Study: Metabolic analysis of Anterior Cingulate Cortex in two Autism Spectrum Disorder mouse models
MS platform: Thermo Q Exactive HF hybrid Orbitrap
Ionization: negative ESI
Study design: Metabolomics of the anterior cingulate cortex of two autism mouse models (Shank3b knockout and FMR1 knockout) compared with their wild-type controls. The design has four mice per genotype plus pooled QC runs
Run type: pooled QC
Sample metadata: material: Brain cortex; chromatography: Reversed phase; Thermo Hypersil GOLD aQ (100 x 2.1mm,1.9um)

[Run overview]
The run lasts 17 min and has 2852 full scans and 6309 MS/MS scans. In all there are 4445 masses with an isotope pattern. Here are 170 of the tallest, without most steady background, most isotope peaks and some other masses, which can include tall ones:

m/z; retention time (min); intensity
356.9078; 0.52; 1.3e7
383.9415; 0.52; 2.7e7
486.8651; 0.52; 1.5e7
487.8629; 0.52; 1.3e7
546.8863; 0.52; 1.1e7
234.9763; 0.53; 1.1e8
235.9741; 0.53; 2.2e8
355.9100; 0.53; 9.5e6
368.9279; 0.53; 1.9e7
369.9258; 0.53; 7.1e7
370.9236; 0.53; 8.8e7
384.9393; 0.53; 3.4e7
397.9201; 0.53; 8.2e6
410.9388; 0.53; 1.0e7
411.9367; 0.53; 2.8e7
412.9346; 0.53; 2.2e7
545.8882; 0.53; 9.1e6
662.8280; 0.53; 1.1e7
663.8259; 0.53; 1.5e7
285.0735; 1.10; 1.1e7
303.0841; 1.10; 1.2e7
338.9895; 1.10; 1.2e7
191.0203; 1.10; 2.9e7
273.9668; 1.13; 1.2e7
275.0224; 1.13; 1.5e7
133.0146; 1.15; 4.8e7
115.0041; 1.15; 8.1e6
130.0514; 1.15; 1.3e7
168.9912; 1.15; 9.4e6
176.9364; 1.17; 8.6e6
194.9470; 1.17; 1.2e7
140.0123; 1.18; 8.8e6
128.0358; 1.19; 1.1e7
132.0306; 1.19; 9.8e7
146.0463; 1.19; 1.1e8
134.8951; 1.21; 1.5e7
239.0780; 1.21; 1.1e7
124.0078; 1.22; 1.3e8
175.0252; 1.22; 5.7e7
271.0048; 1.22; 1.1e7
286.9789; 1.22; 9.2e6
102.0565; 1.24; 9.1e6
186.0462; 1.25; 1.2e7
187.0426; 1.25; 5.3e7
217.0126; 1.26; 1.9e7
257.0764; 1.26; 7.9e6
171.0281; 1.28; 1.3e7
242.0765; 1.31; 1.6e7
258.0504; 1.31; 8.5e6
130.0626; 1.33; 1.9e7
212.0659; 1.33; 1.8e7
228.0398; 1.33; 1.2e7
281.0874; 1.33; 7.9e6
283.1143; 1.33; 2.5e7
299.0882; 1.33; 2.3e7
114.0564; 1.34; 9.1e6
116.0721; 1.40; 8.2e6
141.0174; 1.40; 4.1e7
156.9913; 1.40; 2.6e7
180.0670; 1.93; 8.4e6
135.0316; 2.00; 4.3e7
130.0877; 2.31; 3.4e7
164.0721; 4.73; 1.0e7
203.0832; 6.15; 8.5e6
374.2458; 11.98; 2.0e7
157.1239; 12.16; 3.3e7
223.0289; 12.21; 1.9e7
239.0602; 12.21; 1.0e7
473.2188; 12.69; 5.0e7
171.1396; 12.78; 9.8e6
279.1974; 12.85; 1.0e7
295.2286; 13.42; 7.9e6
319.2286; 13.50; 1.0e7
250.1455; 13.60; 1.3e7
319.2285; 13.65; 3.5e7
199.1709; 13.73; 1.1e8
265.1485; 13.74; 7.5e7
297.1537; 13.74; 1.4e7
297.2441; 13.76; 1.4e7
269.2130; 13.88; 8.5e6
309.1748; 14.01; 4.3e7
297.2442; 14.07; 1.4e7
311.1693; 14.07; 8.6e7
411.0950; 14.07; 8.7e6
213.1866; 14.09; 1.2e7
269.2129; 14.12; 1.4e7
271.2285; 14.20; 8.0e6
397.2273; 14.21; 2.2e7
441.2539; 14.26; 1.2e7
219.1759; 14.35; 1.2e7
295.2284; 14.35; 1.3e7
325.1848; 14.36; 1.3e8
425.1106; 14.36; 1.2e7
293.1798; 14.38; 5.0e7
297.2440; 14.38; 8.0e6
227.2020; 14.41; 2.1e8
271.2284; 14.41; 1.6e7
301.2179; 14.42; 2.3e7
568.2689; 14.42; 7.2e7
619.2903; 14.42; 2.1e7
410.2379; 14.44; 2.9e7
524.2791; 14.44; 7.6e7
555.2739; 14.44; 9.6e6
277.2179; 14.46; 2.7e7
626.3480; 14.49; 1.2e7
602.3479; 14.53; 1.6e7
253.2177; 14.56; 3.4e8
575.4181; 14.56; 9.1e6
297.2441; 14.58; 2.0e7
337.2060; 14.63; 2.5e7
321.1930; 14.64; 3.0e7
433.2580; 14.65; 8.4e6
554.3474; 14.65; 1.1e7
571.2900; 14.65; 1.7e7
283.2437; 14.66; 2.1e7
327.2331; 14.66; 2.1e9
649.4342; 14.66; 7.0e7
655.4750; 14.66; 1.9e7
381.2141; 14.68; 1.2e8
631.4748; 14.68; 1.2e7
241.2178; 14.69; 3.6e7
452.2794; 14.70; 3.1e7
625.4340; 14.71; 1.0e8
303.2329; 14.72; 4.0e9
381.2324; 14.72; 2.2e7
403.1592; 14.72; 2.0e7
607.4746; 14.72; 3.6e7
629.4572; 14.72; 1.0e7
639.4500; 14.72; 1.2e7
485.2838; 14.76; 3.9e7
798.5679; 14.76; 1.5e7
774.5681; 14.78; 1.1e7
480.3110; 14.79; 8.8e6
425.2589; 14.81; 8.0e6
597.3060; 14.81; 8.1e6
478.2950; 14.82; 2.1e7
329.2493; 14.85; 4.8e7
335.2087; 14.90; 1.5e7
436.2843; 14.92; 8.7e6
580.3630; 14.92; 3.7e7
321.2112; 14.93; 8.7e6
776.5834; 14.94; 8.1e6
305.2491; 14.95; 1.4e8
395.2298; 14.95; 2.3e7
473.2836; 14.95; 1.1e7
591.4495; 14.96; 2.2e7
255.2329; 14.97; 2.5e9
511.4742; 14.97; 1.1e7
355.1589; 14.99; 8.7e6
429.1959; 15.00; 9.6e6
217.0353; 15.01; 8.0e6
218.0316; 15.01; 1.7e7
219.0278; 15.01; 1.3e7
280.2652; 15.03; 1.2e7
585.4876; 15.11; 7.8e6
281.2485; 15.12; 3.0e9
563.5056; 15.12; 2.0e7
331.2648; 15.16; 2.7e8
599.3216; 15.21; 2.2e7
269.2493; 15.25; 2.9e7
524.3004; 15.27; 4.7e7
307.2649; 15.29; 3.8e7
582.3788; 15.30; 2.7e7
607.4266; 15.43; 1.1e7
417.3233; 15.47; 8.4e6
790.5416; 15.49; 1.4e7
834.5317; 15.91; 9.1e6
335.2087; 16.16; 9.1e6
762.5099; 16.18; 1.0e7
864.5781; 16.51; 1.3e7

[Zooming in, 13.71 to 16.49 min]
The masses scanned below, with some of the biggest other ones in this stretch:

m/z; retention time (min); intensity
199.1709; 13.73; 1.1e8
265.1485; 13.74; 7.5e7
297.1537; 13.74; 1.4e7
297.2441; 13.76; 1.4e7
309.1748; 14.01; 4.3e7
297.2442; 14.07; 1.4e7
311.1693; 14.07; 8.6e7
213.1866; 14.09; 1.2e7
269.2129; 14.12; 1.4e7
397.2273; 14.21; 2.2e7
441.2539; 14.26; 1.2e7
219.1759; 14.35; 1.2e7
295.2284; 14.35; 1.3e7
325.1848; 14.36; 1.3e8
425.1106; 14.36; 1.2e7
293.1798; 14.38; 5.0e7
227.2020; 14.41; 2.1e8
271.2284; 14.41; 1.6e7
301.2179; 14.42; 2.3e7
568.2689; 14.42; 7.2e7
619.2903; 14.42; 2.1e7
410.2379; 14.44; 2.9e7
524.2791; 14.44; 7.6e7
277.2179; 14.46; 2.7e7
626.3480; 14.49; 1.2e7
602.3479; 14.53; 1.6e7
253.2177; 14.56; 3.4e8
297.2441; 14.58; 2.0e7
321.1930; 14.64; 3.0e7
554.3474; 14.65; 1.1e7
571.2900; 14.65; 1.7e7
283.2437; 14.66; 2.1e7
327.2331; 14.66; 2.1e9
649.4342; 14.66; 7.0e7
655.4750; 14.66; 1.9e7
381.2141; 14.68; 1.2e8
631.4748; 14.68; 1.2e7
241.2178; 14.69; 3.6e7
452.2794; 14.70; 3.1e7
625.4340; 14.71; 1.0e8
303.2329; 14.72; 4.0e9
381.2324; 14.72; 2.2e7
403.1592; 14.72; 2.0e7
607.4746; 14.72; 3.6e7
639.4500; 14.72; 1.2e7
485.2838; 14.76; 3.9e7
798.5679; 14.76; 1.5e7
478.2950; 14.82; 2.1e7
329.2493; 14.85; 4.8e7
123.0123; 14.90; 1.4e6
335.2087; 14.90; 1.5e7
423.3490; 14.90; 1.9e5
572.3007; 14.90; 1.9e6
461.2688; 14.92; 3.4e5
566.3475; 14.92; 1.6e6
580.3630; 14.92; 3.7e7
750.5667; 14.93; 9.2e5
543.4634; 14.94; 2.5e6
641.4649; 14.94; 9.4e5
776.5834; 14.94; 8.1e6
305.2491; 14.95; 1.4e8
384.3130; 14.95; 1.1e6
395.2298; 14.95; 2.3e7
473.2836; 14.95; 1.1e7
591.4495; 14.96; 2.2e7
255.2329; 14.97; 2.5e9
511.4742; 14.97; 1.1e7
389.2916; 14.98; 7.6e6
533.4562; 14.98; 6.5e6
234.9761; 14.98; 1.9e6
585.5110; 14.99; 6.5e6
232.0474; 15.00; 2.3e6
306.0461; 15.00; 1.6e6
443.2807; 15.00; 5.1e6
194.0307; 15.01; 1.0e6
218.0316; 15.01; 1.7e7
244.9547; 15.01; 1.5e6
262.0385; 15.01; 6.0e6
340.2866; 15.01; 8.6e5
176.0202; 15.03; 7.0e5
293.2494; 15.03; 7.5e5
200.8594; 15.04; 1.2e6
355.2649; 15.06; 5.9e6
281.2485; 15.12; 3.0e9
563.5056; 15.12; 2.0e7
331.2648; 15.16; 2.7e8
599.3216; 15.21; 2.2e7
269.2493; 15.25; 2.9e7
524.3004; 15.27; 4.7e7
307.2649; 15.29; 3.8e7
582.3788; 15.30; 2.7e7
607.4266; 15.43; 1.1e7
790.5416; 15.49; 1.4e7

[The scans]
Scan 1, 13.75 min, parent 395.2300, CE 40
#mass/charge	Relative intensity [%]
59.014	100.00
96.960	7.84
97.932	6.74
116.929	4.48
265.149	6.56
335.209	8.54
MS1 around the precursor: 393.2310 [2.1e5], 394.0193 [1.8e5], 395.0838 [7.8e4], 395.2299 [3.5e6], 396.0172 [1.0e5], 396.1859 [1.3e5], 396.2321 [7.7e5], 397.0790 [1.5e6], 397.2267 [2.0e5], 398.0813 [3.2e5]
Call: Candidate ion formulas, none certain: C18H35O9- 0.76. If C18H35O9-: fragment formulas: 335.209 C16H31O7-, 59.014 C2H3O2-.

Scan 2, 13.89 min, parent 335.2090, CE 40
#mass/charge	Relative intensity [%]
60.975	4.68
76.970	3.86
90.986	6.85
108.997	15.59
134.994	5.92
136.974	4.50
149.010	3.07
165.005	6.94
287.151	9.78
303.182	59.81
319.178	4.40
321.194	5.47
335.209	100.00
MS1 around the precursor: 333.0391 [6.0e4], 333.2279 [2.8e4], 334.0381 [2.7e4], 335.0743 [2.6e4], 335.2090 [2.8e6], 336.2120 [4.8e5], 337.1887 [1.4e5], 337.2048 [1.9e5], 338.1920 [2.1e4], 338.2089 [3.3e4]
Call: Mass differences fit CH4O to 303.182. Candidate ion formulas, none certain: C16H31O7- 0.62. If right, neutral C16H32O7, [M-H]-. If C16H31O7-: fragment formulas: 303.182 C15H27O6-, 287.151 C14H23O6-, 165.005 C4H5O7-, 134.994 C3H3O6-.

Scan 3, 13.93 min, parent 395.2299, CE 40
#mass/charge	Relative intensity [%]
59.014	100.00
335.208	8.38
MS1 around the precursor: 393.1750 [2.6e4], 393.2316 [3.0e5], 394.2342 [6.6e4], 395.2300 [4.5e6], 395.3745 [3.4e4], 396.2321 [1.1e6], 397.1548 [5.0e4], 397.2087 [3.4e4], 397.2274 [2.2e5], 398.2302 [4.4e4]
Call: Assigned product ions: 335.208 C16H31O7-, 59.014 C2H3O2-. The ion is best explained as C18H35O9-.

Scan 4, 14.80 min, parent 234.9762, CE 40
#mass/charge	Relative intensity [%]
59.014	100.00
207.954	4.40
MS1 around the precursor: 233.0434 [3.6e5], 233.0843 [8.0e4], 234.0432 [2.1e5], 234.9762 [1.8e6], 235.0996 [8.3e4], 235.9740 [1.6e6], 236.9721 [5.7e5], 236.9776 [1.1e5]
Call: Candidate ion formulas, none certain: C6H4ClN2O6- 0.27.

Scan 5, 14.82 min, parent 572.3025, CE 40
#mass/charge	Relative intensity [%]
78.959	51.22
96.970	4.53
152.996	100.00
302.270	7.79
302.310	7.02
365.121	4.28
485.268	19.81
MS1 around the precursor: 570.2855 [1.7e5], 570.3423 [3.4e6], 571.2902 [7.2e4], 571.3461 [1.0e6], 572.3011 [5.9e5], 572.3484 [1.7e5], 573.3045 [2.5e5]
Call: Peaks explained: 485.268 C25H42O7P-, 152.996 C3H6O5P-, 78.959 O3P-. A weak lead: LPS 22:4, C28H48NO9P, [M-H]-. (p = 0.57)

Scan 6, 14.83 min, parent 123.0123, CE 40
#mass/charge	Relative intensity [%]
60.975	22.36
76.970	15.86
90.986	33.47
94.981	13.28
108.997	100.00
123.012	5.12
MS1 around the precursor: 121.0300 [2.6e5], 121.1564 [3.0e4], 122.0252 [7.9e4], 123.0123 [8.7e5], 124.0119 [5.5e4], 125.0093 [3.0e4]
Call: Mass differences fit C2H4 to 94.981, CH4O to 90.986, C2H6O to 76.970. Assigned ions: 108.997 C2H5O3S-, 90.986 C2H3O2S-, 76.970 CHO2S-, 60.975 CHOS-. Ion formula probably C3H7O3S-. (p = 0.63)

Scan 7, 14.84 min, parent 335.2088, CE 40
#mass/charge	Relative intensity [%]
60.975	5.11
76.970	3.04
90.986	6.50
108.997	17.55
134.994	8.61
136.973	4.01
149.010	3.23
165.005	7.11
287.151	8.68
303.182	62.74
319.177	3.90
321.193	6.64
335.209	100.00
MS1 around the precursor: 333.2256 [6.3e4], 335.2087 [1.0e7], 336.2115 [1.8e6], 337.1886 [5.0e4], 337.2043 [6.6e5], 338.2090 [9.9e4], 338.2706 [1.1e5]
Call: Mass differences fit CH4O to 303.182. Ion formula probably C16H31O7-. This ion alone may not settle the call. (p = 0.67)

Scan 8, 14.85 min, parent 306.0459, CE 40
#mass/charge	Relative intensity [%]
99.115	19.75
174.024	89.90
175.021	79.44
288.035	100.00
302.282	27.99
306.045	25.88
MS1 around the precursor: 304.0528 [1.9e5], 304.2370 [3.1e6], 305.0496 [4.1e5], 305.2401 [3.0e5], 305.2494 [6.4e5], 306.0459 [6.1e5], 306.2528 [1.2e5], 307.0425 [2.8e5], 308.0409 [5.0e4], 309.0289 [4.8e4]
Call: Mass differences fit H2O to 288.035. Candidate ion formulas, none certain: C14H10ClFN3O2- 0.39.

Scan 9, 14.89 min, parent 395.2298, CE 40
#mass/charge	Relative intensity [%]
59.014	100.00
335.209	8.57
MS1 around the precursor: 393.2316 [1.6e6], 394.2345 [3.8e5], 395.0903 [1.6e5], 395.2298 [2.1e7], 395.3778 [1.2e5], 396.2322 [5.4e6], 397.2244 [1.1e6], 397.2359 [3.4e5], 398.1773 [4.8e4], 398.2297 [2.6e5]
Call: Candidate ion formulas, none certain: C18H35O9- 0.90. If C18H35O9-: fragments: 335.209 C16H31O7-, 59.014 C2H3O2-.

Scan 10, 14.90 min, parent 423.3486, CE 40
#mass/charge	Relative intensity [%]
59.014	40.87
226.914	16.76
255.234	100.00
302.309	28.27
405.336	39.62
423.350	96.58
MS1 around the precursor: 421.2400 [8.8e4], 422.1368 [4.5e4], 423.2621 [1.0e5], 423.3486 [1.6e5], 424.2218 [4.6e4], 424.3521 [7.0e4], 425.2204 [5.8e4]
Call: Assigned ions: 255.234 C16H31O2-, 59.014 C2H3O2-. Ion formula probably C26H47O4-. (p = 0.89)

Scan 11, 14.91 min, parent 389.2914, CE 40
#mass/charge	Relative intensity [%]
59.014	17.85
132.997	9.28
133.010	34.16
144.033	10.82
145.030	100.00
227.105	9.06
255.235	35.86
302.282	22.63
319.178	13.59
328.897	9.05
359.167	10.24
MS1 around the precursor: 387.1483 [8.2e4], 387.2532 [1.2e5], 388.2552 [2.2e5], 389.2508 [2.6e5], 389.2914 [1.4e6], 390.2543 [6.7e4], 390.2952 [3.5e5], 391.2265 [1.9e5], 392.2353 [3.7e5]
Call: Fragments: 255.235 C16H31O2-, 59.014 C2H3O2-. Ion formula probably C21H41O6-.

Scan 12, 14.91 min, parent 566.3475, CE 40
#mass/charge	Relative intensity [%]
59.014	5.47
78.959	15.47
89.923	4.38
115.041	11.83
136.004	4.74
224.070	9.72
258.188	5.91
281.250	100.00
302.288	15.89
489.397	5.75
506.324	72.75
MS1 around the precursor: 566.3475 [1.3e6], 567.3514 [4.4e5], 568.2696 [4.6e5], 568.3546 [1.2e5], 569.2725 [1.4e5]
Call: Fragment formulas: 281.250 C18H33O2-, 224.070 C7H15NO5P-, 115.041 C5H7O3-, 78.959 O3P-. Level 3: LPC 18:1 | C26H52NO7P | [M+HCOO]-. The chain is known only by its carbons and double bonds.

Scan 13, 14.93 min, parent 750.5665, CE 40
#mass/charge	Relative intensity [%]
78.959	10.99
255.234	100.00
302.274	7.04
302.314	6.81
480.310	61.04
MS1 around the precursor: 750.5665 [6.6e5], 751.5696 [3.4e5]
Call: Fragment formulas: 480.310 C23H47NO7P-, 255.234 C16H31O2-, 78.959 O3P-. Ion formula probably C40H81NO9P-. (p = 0.84) Class: Glycerophospholipids.

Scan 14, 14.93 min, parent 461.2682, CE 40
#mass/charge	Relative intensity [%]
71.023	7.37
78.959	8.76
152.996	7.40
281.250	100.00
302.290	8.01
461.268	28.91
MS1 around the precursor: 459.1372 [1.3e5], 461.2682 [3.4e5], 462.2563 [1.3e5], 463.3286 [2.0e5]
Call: Candidate ion formulas, none certain: C23H42O7P- 0.69. If right, neutral C23H43O7P, [M-H]-. If C23H42O7P-: assigned product ions: 281.250 C18H33O2-, 152.996 C3H6O5P-, 78.959 O3P-.

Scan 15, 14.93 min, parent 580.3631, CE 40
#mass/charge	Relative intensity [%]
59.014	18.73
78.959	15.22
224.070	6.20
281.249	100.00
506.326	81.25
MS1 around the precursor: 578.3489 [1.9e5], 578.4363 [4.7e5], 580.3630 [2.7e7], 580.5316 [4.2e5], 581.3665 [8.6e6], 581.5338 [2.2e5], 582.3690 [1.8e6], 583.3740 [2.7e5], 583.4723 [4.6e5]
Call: Elutes with scan 12, and together they fit one molecule, C26H52NO7P, as [M+HCOO]- there and [M+CH3COO]- here. Fragment formulas: 506.326 C25H49NO7P-, 281.249 C18H33O2-, 78.959 O3P-, 59.014 C2H3O2-. A weak lead: LPC 18:1, C26H52NO7P, [M+CH3COO]-. (p = 0.57)

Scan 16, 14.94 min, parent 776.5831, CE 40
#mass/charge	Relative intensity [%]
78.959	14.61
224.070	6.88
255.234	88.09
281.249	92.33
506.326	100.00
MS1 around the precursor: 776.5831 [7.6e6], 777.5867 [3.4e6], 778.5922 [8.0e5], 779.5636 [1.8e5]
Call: Peaks explained: 506.326 C25H49NO7P-, 281.249 C18H33O2-, 255.234 C16H31O2-. Ion formula probably C42H83NO9P-. (p = 0.81)

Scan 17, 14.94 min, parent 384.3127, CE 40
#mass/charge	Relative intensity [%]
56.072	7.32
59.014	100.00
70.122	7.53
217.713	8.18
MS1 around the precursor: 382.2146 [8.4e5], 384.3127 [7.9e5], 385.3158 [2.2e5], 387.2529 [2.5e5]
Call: Ion formula probably C22H42NO4-. This scan alone may not settle the call. (p = 0.83).
Possible structures for C22H43NO4 [M-H]- (probability):
[(2R,3S)-2-acetamido-1-hydroxyoctadecan-3-yl] acetate, CCCCCCCCCCCCCCCC(OC(C)=O)C(CO)NC(C)=O (0.09)
1,2-diacetylsphingosine, CCCCCCCCCCCCCCCC(O)C(COC(C)=O)NC(C)=O (0.04)
not listed (0.87)

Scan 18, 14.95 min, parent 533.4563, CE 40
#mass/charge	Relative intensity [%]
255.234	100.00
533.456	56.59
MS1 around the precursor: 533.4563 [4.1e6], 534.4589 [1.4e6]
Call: Ion formula probably C32H62NaO4-. This ion alone may not settle the call. (p = 0.88)

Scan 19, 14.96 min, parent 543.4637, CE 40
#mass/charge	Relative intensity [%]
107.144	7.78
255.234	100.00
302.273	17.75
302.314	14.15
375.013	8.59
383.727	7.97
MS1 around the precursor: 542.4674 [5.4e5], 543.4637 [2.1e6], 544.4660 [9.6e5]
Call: Ion formula probably C32H63O6-. (p = 0.65)

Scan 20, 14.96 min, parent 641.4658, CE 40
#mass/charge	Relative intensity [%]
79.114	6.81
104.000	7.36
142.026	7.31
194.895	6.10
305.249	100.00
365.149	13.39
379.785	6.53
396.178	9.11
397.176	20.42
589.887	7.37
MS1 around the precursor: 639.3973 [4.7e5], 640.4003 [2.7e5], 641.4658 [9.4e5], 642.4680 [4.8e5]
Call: Candidate ion formulas, none certain: C36H65O9- 0.29.

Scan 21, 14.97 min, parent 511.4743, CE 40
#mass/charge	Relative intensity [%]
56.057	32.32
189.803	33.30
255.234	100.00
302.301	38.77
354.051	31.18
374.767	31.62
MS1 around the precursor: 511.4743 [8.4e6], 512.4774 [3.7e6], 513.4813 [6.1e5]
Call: Composition C32H63O4-; not identified further. Some main peaks are unassigned, so the spectrum may be mixed.

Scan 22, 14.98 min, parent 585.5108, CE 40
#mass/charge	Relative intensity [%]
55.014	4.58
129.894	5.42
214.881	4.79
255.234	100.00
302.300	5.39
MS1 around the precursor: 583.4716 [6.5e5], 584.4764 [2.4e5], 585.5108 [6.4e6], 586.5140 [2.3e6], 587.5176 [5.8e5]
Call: Ion formula probably C35H69O6-.

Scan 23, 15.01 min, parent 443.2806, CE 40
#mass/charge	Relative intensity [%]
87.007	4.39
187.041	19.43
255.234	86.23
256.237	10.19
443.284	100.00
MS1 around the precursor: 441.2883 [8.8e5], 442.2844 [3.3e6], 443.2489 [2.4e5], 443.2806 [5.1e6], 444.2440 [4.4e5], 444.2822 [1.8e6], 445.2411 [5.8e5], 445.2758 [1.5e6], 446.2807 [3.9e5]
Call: Ion formula probably C27H39O5-. This scan alone may not settle the call. (p = 0.69)

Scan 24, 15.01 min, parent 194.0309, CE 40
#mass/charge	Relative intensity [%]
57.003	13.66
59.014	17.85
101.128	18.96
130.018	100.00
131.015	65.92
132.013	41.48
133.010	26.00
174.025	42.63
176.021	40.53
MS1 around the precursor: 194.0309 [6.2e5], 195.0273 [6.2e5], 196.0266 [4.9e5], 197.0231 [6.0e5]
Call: Mass differences fit H2O to 176.021, HF to 174.025.

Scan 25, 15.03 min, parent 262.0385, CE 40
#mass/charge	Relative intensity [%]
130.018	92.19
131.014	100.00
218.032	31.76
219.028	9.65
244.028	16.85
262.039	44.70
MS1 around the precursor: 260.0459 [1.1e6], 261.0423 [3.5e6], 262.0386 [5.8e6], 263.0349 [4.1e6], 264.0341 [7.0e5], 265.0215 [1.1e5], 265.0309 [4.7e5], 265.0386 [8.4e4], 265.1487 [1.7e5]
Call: Reads as metal adduct ion. (p = 0.60)

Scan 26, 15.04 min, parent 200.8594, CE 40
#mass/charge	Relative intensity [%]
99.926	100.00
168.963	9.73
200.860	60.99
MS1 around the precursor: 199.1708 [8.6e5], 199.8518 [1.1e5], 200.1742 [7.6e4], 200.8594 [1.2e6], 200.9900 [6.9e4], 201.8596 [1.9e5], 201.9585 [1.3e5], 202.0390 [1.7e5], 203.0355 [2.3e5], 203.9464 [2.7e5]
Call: Reads as inorganic or metal-containing ion. (p = 0.80)

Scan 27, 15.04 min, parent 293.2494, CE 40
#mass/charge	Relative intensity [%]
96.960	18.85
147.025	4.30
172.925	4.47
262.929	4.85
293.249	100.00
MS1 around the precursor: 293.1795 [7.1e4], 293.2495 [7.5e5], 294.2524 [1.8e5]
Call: Ion formula probably C19H33O2-.

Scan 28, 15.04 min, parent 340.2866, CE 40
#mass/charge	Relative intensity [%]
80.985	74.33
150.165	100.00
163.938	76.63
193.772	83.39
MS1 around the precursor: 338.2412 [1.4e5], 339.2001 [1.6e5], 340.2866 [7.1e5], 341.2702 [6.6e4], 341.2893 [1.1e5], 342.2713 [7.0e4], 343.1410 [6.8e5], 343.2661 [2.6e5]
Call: Composition C20H38NO3-; not identified further. Some main peaks are unassigned, so the spectrum may be mixed.

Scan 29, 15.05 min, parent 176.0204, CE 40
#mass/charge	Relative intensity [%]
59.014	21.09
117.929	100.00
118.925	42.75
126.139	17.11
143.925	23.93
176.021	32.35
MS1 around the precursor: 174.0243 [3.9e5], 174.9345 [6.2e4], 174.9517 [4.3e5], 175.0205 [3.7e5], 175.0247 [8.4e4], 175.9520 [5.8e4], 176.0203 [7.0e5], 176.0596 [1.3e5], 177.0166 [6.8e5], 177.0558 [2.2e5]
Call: Reads as inorganic or metal-containing ion. (p = 0.80)

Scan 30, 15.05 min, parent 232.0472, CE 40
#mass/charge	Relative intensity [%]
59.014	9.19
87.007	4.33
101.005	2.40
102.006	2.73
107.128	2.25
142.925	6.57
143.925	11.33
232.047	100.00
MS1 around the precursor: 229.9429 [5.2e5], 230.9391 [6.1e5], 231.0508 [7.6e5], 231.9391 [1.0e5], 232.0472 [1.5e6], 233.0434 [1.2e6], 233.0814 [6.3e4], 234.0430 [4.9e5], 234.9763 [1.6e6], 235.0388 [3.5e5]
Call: Reads as inorganic or metal-containing ion. This scan alone may not settle the call. (p = 0.78)

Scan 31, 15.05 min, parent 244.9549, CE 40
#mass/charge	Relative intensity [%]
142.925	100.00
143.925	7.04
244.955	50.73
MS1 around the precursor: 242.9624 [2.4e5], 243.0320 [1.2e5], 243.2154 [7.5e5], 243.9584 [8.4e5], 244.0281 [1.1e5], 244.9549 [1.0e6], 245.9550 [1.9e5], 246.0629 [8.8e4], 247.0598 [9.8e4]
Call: Reads as inorganic or metal-containing ion. (p = 0.65)

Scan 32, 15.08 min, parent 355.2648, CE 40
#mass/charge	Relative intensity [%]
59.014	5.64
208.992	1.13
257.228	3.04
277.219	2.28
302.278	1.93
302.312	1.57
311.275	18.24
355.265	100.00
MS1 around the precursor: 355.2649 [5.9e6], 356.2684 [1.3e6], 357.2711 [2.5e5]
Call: Mass differences fit CO2 to 311.275, C6H6 to 277.219. Fragment formulas: 311.275 C23H35-, 59.014 C2H3O2-. A weak lead: FA 24:6, C24H36O2, [M-H]-. (p = 0.61)

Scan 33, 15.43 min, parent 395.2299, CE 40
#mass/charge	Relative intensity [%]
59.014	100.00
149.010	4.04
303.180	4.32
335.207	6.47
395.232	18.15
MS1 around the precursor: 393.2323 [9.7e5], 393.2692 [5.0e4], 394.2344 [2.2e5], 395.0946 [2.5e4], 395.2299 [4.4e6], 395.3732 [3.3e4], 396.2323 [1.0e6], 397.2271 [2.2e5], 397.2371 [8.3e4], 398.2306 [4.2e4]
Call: Ion formula probably C18H35O9-. This ion alone may not settle the call. (p = 0.75)

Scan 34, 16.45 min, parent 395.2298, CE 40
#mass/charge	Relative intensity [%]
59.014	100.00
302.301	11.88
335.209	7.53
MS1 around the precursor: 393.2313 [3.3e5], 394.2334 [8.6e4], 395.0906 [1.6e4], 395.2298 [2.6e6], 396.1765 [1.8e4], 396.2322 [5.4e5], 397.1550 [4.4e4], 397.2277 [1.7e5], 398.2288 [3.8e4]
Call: Candidate ion formulas, none certain: C18H35O9- 0.72. If C18H35O9-: fragment formulas: 335.209 C16H31O7-, 59.014 C2H3O2-.

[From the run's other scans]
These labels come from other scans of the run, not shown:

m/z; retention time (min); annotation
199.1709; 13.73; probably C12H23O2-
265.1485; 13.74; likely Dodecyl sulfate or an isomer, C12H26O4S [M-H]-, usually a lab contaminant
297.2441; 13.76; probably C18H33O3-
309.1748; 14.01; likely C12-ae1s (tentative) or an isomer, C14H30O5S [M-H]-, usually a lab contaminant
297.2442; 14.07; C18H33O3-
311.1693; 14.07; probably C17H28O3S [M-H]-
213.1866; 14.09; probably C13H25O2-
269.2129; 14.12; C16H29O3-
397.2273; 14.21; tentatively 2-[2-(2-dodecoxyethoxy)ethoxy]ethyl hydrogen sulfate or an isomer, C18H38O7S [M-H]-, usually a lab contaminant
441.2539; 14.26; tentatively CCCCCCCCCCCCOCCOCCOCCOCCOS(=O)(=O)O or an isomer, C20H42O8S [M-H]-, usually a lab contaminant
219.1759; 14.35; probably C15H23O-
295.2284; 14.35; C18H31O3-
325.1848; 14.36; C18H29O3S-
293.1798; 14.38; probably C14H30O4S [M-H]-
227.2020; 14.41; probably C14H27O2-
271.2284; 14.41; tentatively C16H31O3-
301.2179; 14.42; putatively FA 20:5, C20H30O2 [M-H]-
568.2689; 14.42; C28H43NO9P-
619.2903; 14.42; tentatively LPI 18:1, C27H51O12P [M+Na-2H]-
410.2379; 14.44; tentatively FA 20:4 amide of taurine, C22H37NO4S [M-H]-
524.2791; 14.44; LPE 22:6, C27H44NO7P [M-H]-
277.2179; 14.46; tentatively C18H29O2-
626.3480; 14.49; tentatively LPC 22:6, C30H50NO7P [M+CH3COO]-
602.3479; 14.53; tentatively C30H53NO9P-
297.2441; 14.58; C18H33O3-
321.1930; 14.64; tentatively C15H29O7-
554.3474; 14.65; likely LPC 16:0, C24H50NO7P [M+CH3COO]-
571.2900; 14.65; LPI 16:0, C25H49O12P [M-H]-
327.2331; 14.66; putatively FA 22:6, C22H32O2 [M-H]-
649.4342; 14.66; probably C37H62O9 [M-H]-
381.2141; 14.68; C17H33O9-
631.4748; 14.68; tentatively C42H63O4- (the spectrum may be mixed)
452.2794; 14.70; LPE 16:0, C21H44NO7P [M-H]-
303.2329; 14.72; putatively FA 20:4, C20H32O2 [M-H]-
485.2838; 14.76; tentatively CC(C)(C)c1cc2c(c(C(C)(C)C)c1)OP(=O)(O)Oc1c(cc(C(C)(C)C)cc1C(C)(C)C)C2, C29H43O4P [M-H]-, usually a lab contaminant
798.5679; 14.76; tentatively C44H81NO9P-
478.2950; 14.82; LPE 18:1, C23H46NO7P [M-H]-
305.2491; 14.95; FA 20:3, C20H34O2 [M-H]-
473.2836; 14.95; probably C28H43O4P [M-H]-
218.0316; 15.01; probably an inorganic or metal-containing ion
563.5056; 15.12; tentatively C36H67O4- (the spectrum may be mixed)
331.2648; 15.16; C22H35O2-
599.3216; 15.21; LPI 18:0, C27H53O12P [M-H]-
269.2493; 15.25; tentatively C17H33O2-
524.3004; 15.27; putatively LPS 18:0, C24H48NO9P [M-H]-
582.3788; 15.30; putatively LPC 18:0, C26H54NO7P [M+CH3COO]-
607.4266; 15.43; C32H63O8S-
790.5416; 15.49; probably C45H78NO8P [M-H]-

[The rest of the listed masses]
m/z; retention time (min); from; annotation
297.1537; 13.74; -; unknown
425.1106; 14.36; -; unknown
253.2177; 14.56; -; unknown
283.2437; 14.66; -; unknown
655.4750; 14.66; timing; probably [2M-H]- of the molecule that gives 327.2331 (putatively FA 22:6)
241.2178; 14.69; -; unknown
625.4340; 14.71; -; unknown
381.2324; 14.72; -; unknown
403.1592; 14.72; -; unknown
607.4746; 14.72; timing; probably [2M-H]- of the molecule that gives 303.2329 (putatively FA 20:4)
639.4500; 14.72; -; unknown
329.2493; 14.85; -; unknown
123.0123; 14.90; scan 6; tentatively C3H7O3S-
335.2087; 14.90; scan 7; tentatively C16H31O7-
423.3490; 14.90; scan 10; tentatively C26H47O4-
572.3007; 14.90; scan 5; tentatively LPS 22:4, C28H48NO9P [M-H]-
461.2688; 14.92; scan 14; unknown
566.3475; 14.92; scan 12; LPC 18:1, C26H52NO7P [M+HCOO]-
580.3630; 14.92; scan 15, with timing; probably [M+CH3COO]- of the molecule that gives 566.3475 (LPC 18:1)
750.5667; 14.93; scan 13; tentatively C40H81NO9P-
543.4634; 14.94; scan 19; tentatively C32H63O6-
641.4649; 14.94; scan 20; unknown
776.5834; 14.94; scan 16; tentatively C42H83NO9P-
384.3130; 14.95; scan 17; tentatively C22H42NO4-
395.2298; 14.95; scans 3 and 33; C18H35O9-
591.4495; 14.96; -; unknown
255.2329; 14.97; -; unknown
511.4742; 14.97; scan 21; probably C32H63O4- (the spectrum may be mixed)
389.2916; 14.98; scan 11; tentatively C21H41O6-
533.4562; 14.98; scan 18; tentatively C32H62NaO4-
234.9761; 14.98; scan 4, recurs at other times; unknown (perhaps background, or a peak's tail)
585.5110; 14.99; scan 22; tentatively C35H69O6-
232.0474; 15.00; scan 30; probably an inorganic or metal-containing ion
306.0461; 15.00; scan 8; unknown
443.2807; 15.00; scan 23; tentatively C27H39O5-
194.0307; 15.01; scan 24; unknown
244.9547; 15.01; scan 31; probably an inorganic or metal-containing ion
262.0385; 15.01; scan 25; probably a metal adduct ion
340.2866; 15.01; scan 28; probably C20H38NO3- (the spectrum may be mixed)
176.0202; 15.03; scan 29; probably an inorganic or metal-containing ion
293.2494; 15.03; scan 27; tentatively C19H33O2-
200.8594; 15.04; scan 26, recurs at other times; probably an inorganic or metal-containing ion (perhaps background, or a peak's tail)
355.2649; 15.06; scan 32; tentatively FA 24:6, C24H36O2 [M-H]-
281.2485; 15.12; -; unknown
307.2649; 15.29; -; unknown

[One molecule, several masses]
- At 14.66 min, 2 masses probably come from one molecule, putatively FA 22:6 (C22H32O2): 327.2331 [M-H]- and 655.4750 [2M-H]-.
- At 14.72 min, 2 masses probably come from one molecule, putatively FA 20:4 (C20H32O2): 303.2329 [M-H]- and 607.4746 [2M-H]-.
- At 14.92 min, 2 masses probably come from one molecule, LPC 18:1 (C26H52NO7P): 566.3475 [M+HCOO]- and 580.3630 [M+CH3COO]-.